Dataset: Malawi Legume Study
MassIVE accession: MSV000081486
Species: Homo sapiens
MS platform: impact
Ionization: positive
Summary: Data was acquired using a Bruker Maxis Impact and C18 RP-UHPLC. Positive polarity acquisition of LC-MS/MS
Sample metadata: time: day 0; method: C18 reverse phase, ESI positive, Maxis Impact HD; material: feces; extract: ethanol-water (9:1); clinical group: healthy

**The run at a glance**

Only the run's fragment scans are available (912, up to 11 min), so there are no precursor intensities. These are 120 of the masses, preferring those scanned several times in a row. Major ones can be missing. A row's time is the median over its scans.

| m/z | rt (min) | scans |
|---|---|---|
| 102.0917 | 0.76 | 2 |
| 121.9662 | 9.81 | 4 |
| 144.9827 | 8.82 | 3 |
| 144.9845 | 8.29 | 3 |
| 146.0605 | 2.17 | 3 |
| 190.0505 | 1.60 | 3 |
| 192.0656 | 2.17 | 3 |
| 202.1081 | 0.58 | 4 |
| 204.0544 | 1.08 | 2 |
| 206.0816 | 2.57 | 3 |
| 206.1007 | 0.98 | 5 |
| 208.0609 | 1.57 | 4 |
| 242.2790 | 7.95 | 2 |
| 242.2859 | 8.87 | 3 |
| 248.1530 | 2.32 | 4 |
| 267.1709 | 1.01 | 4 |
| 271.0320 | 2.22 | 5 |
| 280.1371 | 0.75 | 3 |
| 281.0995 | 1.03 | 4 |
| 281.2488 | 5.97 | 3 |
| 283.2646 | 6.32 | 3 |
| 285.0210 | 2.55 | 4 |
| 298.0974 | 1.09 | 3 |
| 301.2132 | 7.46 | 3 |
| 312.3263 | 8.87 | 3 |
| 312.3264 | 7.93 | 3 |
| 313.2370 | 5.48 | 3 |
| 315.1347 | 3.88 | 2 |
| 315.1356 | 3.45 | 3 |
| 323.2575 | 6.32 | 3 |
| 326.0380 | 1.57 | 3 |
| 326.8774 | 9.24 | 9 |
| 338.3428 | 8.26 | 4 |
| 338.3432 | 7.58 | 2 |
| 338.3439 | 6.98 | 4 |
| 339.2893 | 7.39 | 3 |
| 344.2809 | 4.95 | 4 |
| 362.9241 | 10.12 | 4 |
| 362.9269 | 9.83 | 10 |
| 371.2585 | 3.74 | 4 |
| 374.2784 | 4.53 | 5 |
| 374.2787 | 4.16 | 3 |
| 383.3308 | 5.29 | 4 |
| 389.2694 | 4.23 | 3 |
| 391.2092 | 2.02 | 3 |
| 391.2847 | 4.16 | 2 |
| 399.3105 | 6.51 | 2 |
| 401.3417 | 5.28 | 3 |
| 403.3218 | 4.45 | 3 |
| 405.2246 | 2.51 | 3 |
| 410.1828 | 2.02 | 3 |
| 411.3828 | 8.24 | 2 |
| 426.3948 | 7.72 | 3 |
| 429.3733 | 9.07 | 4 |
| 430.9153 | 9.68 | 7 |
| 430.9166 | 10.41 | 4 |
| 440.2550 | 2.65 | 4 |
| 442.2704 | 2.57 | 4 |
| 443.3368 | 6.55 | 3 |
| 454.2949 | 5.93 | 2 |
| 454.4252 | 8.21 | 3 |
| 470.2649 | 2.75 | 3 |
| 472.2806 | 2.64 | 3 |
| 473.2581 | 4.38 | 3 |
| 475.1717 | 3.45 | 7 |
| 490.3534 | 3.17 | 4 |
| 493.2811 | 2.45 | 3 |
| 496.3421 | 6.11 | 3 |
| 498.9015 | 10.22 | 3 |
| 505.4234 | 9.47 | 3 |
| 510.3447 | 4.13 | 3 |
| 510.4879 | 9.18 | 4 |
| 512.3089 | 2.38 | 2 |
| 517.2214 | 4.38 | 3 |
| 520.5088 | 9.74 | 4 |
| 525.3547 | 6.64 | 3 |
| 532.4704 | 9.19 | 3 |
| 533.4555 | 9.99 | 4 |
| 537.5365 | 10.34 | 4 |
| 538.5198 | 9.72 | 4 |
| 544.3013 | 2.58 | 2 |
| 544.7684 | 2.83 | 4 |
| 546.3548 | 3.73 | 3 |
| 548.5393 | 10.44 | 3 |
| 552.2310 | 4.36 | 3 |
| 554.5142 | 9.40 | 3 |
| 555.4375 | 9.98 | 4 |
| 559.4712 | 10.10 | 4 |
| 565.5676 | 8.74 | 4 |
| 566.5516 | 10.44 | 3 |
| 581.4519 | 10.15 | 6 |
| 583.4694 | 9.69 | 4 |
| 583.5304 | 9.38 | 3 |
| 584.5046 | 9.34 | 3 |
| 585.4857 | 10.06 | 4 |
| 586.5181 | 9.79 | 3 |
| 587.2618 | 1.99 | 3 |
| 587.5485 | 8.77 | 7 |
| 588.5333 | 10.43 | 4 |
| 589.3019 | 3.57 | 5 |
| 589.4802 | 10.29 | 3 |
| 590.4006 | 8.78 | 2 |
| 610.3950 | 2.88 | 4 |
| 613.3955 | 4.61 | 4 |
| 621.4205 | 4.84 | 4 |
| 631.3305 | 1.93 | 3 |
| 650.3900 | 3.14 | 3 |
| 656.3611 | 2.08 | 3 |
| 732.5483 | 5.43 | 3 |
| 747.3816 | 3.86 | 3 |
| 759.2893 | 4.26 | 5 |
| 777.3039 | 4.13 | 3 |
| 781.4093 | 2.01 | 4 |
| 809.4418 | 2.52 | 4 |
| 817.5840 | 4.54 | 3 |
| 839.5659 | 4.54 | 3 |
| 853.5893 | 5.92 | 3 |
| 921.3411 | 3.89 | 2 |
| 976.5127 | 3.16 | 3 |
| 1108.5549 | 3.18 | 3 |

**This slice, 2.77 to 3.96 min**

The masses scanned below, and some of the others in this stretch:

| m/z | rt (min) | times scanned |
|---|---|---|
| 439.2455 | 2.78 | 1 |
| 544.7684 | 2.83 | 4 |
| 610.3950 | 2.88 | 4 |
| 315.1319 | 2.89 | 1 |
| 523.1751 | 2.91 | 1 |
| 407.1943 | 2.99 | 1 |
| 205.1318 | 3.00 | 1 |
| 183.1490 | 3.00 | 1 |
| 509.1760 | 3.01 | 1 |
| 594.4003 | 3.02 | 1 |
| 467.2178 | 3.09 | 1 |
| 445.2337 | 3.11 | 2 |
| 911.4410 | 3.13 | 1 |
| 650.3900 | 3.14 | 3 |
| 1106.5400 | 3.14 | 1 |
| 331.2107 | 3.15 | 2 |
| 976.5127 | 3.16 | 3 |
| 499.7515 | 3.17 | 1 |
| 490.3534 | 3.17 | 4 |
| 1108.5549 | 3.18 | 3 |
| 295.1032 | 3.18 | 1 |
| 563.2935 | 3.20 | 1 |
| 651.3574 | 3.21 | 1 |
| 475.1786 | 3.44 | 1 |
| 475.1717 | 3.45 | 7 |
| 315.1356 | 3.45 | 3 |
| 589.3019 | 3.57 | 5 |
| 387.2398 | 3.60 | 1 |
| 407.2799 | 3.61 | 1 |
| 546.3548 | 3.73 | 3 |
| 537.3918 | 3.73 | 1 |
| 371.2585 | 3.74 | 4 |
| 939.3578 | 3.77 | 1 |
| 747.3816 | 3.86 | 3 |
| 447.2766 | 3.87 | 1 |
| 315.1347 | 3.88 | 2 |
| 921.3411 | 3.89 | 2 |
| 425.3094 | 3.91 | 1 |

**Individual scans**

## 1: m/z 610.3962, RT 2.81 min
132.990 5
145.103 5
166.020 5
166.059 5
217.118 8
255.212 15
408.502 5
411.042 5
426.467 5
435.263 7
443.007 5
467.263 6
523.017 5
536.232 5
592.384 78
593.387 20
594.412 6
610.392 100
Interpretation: Ion formula probably C33H56NO9+. This scan alone may not settle the call.
Annotated peaks: 610.392: precursor; 592.384: C33H54NO8+ loss of H2O; 467.263: C25H39O8+ loss of C8H17NO; 255.212: C19H27+; 145.103: C11H13+

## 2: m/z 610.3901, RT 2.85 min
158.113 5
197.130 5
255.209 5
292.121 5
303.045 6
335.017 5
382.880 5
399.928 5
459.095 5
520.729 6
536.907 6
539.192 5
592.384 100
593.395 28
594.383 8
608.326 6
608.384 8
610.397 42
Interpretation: Ion formula probably C33H56NO9+. This scan alone may not settle the call.
Annotated peaks: 610.397: precursor; 592.384: C33H54NO8+ loss of H2O; 255.209: C19H27+

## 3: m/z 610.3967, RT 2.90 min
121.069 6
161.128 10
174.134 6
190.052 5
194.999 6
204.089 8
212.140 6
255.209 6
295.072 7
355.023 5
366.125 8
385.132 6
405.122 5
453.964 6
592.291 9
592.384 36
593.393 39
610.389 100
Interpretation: Mass differences fit H2O to 592.384. By mass alone: 174.134 C6H16N5O+. No confident formula. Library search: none.

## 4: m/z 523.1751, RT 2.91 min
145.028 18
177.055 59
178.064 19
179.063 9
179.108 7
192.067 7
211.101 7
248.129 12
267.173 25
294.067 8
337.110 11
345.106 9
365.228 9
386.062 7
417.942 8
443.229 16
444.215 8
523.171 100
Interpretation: Ion C24H31N2O9S+, likely [M+H]+ of C24H30N2O9S; structure open. Likely class: Cinnamic acids and derivatives. This scan alone may not settle the call.
Possible structures for C24H30N2O9S [M+H]+ (probability): 0.15 COc1cc(CCC(=O)NCCCCNC(=O)C=Cc2ccc(OS(=O)(=O)O)c(OC)c2)ccc1O (in silico); 0.85 not listed
Annotated peaks: 523.171: precursor; 248.129: C14H18NO3+; 211.101: C8H19O4S+; 192.067: C10H10NO3+; 179.063: C9H11N2S+; 178.064: C13H8N+; 177.055: C10H9O3+; 145.028: C9H5O2+

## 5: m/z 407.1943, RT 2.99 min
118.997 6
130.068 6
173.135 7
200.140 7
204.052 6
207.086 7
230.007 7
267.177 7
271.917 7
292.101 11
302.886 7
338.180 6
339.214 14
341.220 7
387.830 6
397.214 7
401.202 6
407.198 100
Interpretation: Ion formula probably C22H28N2NaO4+. Another ion of the same compound would help confirm this.

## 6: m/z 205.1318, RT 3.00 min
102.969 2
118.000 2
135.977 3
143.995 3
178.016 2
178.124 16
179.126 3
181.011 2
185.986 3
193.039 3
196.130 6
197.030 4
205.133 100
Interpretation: The ion is C10H18N2NaO+. This scan alone may not settle the call.

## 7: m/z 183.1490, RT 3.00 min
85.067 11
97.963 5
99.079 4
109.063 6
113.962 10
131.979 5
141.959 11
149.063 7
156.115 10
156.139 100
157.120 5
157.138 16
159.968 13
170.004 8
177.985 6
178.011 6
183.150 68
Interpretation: Ion C10H19N2O+, likely [M+H]+ of C10H18N2O; structure open. This scan alone may not settle the call.
Annotated peaks: 183.150: precursor; 156.139: C9H18NO+ loss of HCN; 99.079: C6H11O+ loss of C4H8N2

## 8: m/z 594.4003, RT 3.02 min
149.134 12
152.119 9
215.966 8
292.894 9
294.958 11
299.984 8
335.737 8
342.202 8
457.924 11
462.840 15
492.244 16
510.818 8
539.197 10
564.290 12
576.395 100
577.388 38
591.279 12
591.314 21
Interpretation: Ion formula probably C33H56NO8+. Much of the strong signal is not assigned to this ion.

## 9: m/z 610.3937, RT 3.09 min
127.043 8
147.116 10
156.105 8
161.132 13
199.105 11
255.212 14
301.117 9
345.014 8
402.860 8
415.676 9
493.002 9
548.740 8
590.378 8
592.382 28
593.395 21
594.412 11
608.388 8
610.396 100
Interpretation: Mass differences fit H2O to 592.382. By mass alone: 161.132 C12H17+. No confident formula. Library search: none.

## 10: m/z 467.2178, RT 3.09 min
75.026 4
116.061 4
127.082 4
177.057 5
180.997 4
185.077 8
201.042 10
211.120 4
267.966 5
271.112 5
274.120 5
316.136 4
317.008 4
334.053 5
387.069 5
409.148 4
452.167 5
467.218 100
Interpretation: Ion C24H32N2NaO6+, likely [M+Na]+ of C24H32N2O6; structure open. Another ion of the same compound would help confirm this.
Annotated peaks: 467.218: precursor; 316.136: C21H18NO2+; 274.120: C17H17NNaO+ loss of C7H15NO5; 271.112: C18H16NaO+ loss of C6H16N2O5; 211.120: C12H16N2Na+

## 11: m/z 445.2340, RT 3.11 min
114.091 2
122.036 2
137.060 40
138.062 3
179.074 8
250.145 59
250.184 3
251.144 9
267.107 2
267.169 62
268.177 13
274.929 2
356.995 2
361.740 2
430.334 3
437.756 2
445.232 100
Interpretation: Elutes with scan 10, and the two masses fit one molecule, C24H32N2O6, as [M+Na]+ there and [M+H]+ here. [M+H]+ of C24H32N2O6; best candidate, uncertain: JBIR-94, COc1cc(CCC(=O)NCCCCNC(=O)CCc2ccc(O)c(OC)c2)ccc1O.
Possible structures for C24H32N2O6 [M+H]+ (probability): 0.65 JBIR-94, COc1cc(CCC(=O)NCCCCNC(=O)CCc2ccc(O)c(OC)c2)ccc1O; 0.35 not listed
Annotated peaks: 445.232: precursor; 268.177: C11H26NO6+ loss of C13H7N; 267.169: C14H23N2O3+ loss of C10H10O3; 251.144: C18H19O+ loss of C6H14N2O5; 250.145: C14H20NO3+ loss of C10H13NO3; 137.060: C8H9O2+

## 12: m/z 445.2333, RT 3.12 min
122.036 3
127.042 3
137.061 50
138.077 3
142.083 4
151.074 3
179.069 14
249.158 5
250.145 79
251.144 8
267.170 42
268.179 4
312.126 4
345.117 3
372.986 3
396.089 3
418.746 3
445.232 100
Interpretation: Elutes with scan 10, and together they fit one molecule, C24H32N2O6, as [M+Na]+ there and [M+H]+ here. [M+H]+ of C24H32N2O6; best candidate, uncertain: JBIR-94, COc1cc(CCC(=O)NCCCCNC(=O)CCc2ccc(O)c(OC)c2)ccc1O.
Possible structures for C24H32N2O6 [M+H]+ (probability): 0.58 JBIR-94, COc1cc(CCC(=O)NCCCCNC(=O)CCc2ccc(O)c(OC)c2)ccc1O; 0.03 COc1ccc(CCC(=O)NCCCCNC(=O)CCc2ccc(OC)c(O)c2)cc1O (in silico); 0.39 not listed
Annotated peaks: 445.232: precursor; 267.170: C14H23N2O3+ loss of C10H10O3; 251.144: C18H19O+ loss of C6H14N2O5; 250.145: C14H20NO3+ loss of C10H13NO3; 137.061: C8H9O2+

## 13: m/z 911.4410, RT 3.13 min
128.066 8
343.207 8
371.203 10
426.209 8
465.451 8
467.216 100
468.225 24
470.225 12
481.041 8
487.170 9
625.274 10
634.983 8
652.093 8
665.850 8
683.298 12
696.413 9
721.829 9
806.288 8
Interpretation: Appears at about the same time as scan 11, and the two masses fit one molecule, C24H32N2O6, as [M+H]+ there and [2M+Na]+ here. [2M+Na]+ of C24H32N2O6; best candidate, uncertain: JBIR-94, COc1cc(CCC(=O)NCCCCNC(=O)CCc2ccc(O)c(OC)c2)ccc1O. Likely class: Phenols. Another ion of the same compound would help confirm this.

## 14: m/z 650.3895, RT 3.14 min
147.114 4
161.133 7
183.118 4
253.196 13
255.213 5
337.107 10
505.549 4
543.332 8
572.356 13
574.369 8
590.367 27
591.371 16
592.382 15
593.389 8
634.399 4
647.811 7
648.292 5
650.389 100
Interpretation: Mass differences fit C2H4O2 to 590.367. By mass alone: 161.133 C12H17+. No confident formula. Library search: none.

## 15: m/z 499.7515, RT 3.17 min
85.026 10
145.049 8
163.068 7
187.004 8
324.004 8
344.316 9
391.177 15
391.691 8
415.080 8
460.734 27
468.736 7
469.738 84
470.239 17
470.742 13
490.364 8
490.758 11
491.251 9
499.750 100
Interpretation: Mass differences fit CH2O to 469.738. No confident formula. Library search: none.

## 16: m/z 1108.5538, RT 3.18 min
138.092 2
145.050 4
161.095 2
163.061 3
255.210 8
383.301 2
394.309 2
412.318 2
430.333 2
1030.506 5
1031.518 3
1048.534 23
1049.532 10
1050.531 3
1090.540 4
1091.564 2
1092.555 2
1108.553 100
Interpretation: Ion formula probably C52H86NO24+. This scan alone may not settle the call.
Annotated peaks: 1108.553: precursor; 1090.540: C52H84NO23+ loss of H2O; 1048.534: C50H82NO22+ loss of C2H4O2; 1030.506: C46H80NO24+ loss of C6H6; 430.333: C27H44NO3+; 394.309: C27H40NO+; 255.210: C19H27+; 163.061: C6H11O5+; 161.095: C11H13O+; 145.050: C6H9O4+; 138.092: C8H12NO+

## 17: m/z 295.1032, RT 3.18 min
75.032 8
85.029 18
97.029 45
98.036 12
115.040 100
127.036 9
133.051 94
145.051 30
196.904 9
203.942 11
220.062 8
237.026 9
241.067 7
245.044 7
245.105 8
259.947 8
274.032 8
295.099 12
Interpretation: Ion C11H19O9+, likely [M+H]+ of C11H18O9; structure open. This scan alone may not settle the call.
Possible structures for C11H20O10 [M+H-H2O]+ (probability): 0.10 Vicianose, OC1COC(OCC2OC(O)C(O)C(O)C2O)C(O)C1O; 0.90 not listed
Annotated peaks: 145.051: C6H9O4+ loss of C5H10O5; 133.051: C5H9O4+ loss of C6H10O5; 115.040: C5H7O3+ loss of C6H12O6; 97.029: C5H5O2+ loss of C6H14O7; 85.029: C4H5O2+

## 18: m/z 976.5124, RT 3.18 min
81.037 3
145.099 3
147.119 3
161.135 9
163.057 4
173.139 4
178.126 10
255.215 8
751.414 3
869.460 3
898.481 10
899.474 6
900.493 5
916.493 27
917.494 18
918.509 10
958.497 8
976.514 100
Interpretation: Ion formula probably C47H78NO20+. This scan alone may not settle the call.
Annotated peaks: 976.514: precursor; 958.497: C47H76NO19+ loss of H2O; 918.509: C45H76NO18+ loss of C2H2O2; 916.493: C45H74NO18+ loss of C2H4O2; 900.493: C45H74NO17+ loss of C2H4O3; 898.481: C45H72NO17+ loss of C2H6O3; 751.414: C36H63O16+

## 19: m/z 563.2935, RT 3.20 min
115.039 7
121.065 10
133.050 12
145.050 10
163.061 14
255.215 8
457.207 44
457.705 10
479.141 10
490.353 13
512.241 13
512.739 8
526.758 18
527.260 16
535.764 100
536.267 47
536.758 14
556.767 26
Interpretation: By mass alone: 115.039 C5H7O3+. No confident formula. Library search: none.

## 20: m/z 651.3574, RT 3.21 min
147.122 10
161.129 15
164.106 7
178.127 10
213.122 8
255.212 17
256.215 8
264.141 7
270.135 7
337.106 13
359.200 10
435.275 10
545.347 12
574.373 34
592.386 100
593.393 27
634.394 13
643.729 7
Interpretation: Ion formula probably C32H51N4O10+. This scan alone may not settle the call. Much of the strong signal is not assigned to this ion.

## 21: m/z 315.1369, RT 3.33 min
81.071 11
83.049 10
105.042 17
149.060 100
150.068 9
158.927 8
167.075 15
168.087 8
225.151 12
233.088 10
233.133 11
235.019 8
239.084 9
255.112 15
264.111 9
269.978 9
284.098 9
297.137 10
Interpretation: Ion formula probably C17H19N2O4+. This scan alone may not settle the call.
Annotated peaks: 255.112: C15H15N2O2+ loss of C2H4O2; 149.060: C9H9O2+ loss of C8H10N2O2; 83.049: C5H7O+; 81.071: C6H9+

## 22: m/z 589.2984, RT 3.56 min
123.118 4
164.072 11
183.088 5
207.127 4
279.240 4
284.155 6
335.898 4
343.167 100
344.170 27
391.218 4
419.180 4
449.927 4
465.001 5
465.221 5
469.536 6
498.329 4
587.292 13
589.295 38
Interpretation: [M+H]+ of C33H40N4O6; best candidate, uncertain: C=CC1=C(C)C(CC2=NC(=Cc3[nH]c(CC4NC(=O)C(C)=C4CC)c(C)c3CCC(=O)O)C(CCC(=O)O)=C2C)NC1=O. Likely class: Tetrapyrroles and derivatives. This scan alone may not settle the call.
Possible structures for C33H40N4O6 [M+H]+ (probability): 0.54 C=CC1=C(C)C(CC2=NC(=Cc3[nH]c(CC4NC(=O)C(C)=C4CC)c(C)c3CCC(=O)O)C(CCC(=O)O)=C2C)NC1=O; 0.46 not listed
Annotated peaks: 465.221: C30H29N2O3+; 391.218: C28H27N2+ loss of C5H14N2O6; 183.088: C7H11N4O2+; 164.072: C9H10NO2+; 123.118: C9H15+

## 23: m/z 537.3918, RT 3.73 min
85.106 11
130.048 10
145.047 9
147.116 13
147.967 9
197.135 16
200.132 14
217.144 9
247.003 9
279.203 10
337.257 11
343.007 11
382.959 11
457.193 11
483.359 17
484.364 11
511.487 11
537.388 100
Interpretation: The ion is C30H53N2O6+. This scan alone may not settle the call.

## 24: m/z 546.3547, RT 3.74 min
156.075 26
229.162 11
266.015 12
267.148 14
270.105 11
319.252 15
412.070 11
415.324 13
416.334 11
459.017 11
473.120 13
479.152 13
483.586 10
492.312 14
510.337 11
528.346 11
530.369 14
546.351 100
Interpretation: The ion is C30H48N3O6+. This scan alone may not settle the call.

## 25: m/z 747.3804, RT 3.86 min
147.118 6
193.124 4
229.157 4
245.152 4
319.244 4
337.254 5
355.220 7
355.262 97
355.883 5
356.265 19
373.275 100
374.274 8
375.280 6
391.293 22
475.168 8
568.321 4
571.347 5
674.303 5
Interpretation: Ion C36H59O16+, likely [M+H]+ of C36H58O16; structure open.
Annotated peaks: 571.347: C30H51O10+ loss of C6H8O6; 475.168: C17H31O15+; 373.275: C24H37O3+; 355.262: C24H35O2+; 337.254: C24H33O+; 319.244: C24H31+; 245.152: C16H21O2+; 193.124: C12H17O2+; 147.118: C11H15+

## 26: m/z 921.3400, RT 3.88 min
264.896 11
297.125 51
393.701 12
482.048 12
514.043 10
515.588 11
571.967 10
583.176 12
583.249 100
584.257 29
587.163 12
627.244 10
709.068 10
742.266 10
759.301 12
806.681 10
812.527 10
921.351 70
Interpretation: Ion formula probably C42H58NaO21+. This scan alone may not settle the call.

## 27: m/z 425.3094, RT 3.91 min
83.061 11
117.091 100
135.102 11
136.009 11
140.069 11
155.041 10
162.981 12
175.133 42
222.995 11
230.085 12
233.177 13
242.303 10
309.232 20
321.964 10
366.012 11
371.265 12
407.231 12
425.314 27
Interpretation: [M+H]+ of C21H44O8, probably PPG (7), CC(O)COC(C)COC(C)COC(C)COC(C)COC(C)COC(C)CO.

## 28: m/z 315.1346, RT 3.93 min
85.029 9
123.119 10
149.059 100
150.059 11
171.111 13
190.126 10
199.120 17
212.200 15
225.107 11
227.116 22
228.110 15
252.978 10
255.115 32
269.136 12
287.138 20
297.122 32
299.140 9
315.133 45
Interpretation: Ion C17H19N2O4+, likely [M+H]+ of C17H18N2O4; structure open.

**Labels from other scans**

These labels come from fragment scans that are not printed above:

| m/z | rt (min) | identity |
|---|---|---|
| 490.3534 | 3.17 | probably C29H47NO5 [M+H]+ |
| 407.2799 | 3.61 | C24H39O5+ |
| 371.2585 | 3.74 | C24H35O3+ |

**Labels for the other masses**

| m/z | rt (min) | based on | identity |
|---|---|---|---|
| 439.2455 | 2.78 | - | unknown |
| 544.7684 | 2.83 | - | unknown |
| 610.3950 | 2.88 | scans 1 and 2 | tentatively C33H56NO9+ |
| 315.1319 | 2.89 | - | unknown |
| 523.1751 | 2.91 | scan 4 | probably C24H30N2O9S [M+H]+ |
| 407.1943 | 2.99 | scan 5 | tentatively C22H28N2NaO4+ |
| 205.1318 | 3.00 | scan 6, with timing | probably [M+Na]+ of the molecule that gives 183.1490 (C10H18N2O) |
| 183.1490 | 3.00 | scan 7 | probably C10H18N2O [M+H]+ |
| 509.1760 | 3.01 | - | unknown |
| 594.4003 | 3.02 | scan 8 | tentatively C33H56NO8+ (the spectrum may be mixed) |
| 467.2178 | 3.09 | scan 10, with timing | probably [M+Na]+ of the molecule that gives 445.2337 (tentatively JBIR-94) |
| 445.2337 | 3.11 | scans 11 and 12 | tentatively JBIR-94, C24H32N2O6 [M+H]+ |
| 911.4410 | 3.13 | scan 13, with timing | probably [2M+Na]+ of the molecule that gives 445.2337 (tentatively JBIR-94) |
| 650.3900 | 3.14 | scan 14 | unknown |
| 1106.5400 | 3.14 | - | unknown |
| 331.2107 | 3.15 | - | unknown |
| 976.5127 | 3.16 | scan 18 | tentatively C47H78NO20+ |
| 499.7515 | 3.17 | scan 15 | unknown |
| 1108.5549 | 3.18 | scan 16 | tentatively C52H86NO24+ |
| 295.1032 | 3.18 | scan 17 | probably C11H18O9 [M+H]+ |
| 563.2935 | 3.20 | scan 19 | unknown |
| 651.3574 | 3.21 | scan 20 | tentatively C32H51N4O10+ (the spectrum may be mixed) |
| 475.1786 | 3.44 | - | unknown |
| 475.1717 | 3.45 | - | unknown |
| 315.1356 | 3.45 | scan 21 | tentatively C17H19N2O4+ |
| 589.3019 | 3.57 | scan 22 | tentatively C=CC1=C(C)C(CC2=NC(=Cc3[nH]c(CC4NC(=O)C(C)=C4CC)c(C)c3CCC(=O)O)C(CCC(=O)O)=C2C)NC1=O, C33H40N4O6 [M+H]+ |
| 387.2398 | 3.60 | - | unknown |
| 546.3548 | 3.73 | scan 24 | probably C30H48N3O6+ |
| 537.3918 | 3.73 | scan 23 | probably C30H53N2O6+ |
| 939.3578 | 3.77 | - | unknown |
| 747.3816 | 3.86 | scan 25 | probably C36H58O16 [M+H]+ |
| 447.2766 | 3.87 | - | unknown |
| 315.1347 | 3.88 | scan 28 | probably C17H18N2O4 [M+H]+ |
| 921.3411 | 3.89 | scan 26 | tentatively C42H58NaO21+ |
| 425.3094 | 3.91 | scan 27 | likely PPG (7), C21H44O8 [M+H]+, usually a lab contaminant |

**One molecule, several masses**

- At 3.00 min, 2 masses probably come from one molecule, C10H18N2O: 183.1490 [M+H]+ and 205.1318 [M+Na]+.
- At 3.11 min, 3 masses probably come from one molecule, tentatively JBIR-94 (C24H32N2O6): 445.2337 [M+H]+, 467.2178 [M+Na]+ and 911.4410 [2M+Na]+.